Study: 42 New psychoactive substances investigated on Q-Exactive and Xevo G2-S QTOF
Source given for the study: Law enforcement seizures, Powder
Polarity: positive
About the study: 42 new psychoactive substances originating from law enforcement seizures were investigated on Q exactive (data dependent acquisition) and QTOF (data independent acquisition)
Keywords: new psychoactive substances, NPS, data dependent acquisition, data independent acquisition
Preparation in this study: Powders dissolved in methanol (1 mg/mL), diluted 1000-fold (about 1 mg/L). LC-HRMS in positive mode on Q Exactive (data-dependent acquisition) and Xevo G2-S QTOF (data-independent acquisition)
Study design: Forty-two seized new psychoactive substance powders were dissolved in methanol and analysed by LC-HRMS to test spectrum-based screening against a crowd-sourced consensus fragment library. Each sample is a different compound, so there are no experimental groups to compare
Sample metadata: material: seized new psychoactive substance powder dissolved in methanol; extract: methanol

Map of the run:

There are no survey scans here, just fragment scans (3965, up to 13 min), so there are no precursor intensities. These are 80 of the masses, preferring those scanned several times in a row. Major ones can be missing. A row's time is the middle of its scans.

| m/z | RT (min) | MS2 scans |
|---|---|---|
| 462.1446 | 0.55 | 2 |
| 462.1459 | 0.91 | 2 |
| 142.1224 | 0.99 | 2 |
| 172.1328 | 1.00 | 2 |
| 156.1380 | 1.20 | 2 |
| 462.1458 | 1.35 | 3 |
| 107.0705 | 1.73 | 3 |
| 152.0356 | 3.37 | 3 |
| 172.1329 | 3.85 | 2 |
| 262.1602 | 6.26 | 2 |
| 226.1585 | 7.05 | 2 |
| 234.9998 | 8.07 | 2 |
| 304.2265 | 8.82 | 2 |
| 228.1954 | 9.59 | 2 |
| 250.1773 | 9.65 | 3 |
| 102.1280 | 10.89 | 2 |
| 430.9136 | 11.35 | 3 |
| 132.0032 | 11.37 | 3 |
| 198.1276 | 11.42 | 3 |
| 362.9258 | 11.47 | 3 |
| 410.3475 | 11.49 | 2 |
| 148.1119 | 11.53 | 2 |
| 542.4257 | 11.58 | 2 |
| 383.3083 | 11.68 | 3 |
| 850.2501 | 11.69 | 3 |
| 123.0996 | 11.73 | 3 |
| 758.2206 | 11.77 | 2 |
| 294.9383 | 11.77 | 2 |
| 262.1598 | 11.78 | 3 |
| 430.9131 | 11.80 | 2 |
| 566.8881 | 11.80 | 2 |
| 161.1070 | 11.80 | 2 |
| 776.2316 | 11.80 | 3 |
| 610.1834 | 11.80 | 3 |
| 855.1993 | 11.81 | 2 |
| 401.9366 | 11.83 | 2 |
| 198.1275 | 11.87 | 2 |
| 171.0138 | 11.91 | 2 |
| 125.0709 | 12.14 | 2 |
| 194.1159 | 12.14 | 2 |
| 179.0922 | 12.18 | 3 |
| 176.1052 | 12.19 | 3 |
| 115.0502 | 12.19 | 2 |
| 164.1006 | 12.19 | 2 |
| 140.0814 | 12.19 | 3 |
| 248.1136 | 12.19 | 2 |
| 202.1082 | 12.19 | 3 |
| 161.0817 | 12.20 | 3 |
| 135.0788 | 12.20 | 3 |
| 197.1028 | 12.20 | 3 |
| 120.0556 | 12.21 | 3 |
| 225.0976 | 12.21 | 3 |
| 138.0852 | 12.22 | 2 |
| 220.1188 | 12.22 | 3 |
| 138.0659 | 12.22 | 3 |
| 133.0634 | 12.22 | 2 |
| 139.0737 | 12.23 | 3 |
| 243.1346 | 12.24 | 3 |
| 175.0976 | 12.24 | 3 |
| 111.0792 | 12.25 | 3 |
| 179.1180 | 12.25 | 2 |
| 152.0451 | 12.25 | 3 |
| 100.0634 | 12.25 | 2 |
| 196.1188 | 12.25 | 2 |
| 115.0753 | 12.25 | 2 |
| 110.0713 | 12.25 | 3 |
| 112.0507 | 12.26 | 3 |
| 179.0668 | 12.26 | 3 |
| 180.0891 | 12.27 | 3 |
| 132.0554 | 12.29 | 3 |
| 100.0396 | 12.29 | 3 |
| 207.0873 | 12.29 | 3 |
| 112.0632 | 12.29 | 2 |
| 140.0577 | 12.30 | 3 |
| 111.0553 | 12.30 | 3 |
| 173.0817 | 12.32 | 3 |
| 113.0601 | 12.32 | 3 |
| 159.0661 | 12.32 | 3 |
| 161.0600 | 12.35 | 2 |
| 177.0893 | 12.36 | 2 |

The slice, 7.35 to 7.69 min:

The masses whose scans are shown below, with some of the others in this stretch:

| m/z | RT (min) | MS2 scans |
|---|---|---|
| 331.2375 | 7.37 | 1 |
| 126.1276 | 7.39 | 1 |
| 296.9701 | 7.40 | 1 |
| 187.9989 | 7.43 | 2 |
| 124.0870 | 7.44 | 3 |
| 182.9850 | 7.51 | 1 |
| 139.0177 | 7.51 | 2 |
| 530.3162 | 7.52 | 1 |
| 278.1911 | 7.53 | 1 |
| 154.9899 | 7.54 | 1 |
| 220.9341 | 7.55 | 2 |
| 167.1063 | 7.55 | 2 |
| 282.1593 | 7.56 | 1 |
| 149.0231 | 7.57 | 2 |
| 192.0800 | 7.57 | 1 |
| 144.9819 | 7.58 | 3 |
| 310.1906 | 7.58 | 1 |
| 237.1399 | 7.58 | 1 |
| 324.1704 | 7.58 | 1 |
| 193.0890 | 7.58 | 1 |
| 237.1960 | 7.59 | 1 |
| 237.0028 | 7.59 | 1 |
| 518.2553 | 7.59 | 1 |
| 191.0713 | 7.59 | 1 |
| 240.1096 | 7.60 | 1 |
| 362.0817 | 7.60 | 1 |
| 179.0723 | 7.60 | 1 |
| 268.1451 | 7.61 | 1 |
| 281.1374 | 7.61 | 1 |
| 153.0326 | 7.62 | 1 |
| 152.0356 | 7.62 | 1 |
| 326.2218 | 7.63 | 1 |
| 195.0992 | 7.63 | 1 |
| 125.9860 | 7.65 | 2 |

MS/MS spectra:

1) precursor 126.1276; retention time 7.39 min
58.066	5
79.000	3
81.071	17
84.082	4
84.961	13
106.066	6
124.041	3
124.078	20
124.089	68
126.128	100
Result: Best ion formula, uncertain: C8H16N+.

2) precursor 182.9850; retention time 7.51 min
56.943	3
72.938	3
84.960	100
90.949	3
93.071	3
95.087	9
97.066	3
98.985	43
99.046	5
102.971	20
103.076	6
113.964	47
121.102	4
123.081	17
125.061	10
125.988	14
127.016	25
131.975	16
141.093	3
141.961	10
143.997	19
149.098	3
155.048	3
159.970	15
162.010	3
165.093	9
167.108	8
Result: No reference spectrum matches. No confident formula.

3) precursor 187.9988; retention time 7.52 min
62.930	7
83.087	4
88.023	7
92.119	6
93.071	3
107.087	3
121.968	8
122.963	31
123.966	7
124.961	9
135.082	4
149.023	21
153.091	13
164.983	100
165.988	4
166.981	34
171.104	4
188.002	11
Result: Likely inorganic or metal-containing ion.

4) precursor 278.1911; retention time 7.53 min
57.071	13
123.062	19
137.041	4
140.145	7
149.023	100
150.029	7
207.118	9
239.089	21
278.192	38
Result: Composition C17H25FNO+; not identified further. A better scan would help confirm this. Some main peaks are unassigned, so the spectrum may be mixed.

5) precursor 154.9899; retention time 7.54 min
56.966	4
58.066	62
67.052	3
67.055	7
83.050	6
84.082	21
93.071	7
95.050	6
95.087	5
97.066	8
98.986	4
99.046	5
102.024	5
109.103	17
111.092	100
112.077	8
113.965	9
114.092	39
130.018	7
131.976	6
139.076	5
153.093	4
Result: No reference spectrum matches. No confident formula.

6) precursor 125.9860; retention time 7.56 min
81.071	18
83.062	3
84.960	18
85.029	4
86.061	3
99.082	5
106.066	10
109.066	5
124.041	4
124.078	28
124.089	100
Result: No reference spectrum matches. No confident formula.

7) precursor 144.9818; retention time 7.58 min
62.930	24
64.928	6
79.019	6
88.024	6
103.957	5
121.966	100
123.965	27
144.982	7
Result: Likely inorganic or metal-containing ion.

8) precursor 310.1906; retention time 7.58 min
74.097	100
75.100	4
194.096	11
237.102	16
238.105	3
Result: Best ion formula, uncertain: C19H24N3O+.
Assigned peaks:
74.097 = C4H12N+
194.096 = C14H12N+ (loss of C5H12N2O)
237.102 = C15H13N2O+ (loss of C4H11N)

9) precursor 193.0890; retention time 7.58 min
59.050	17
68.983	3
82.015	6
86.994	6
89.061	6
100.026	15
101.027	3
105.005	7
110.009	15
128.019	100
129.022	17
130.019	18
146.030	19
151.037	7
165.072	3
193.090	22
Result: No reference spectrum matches. No confident formula. By mass alone: 89.061 C4H9O2+, 59.050 C3H7O+.

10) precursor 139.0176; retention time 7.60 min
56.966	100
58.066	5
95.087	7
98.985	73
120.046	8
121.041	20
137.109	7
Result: Probably not a sample metabolite as such: calcium adduct ion, CaC4H7N2O+. A better scan would help confirm this.

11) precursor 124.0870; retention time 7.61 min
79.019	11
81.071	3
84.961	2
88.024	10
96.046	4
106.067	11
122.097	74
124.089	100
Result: Best ion formula, uncertain: C6H10N3+.

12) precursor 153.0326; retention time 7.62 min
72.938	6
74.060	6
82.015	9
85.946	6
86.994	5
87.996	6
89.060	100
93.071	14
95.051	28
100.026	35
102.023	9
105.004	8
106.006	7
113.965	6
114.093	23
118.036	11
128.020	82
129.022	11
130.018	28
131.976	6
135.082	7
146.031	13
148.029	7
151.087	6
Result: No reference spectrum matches. No confident formula. By mass alone: 89.060 C4H9O2+, 74.060 C3H8NO+. Commonly read as 89.060 (polyethylene glycol unit), though other structures fit.

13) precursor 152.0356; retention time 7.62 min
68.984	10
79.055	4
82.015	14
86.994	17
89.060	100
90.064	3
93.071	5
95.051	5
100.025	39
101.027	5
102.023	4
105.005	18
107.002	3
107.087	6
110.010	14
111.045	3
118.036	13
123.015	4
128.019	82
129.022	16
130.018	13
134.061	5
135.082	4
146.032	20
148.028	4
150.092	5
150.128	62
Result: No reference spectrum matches. No confident formula. By mass alone: 89.060 C4H9O2+. Commonly read as 89.060 (polyethylene glycol unit), though other structures fit.

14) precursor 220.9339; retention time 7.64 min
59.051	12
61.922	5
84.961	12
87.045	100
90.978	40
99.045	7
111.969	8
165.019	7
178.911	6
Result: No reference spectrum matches. No confident formula.

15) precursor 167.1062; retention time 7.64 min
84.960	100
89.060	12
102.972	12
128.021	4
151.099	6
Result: Best ion formula, uncertain: C10H15O2+. Possibly formed in the source. Some main peaks are unassigned, so the spectrum may be mixed.

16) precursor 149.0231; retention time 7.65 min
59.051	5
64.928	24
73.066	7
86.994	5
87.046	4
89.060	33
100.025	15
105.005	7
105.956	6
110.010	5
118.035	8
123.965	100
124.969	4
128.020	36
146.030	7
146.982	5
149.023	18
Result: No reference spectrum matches. No confident formula.

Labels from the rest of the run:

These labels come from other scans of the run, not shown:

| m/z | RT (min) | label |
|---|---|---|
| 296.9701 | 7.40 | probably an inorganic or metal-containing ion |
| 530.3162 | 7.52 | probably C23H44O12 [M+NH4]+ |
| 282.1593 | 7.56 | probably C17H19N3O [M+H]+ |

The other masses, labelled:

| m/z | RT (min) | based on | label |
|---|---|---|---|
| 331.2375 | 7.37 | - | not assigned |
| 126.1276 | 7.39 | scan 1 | tentatively C8H16N+ |
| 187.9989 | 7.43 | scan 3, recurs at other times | probably an inorganic or metal-containing ion (perhaps background, or a peak's tail) |
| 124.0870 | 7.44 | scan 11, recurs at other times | tentatively C6H10N3+ (perhaps background, or a peak's tail) |
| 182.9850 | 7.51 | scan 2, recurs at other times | not assigned (perhaps background, or a peak's tail) |
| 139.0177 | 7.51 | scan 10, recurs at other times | probably a calcium adduct ion (perhaps background, or a peak's tail) |
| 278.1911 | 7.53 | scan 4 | probably C17H25FNO+ (the spectrum may be mixed) |
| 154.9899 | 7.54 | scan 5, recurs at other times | not assigned (perhaps background, or a peak's tail) |
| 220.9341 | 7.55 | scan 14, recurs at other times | not assigned (perhaps background, or a peak's tail) |
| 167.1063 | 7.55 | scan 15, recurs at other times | tentatively C10H15O2+ (the spectrum may be mixed) (perhaps background, or a peak's tail) |
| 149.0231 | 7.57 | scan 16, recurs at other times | not assigned (perhaps background, or a peak's tail) |
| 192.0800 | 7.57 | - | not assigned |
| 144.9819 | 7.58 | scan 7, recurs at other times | probably an inorganic or metal-containing ion (perhaps background, or a peak's tail) |
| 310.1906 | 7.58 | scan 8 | tentatively C19H24N3O+ |
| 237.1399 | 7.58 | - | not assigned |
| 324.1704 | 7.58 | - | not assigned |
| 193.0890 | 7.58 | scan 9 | not assigned |
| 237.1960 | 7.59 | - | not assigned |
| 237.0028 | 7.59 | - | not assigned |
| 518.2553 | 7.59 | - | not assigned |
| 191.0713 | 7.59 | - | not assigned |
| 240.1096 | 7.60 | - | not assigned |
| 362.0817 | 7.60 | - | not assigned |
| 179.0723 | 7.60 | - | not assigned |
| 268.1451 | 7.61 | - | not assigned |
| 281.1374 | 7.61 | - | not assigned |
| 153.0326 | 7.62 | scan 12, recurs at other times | not assigned (perhaps background, or a peak's tail) |
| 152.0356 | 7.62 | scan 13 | not assigned |
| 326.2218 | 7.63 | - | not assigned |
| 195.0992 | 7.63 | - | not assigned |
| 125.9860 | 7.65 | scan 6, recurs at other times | not assigned (perhaps background, or a peak's tail) |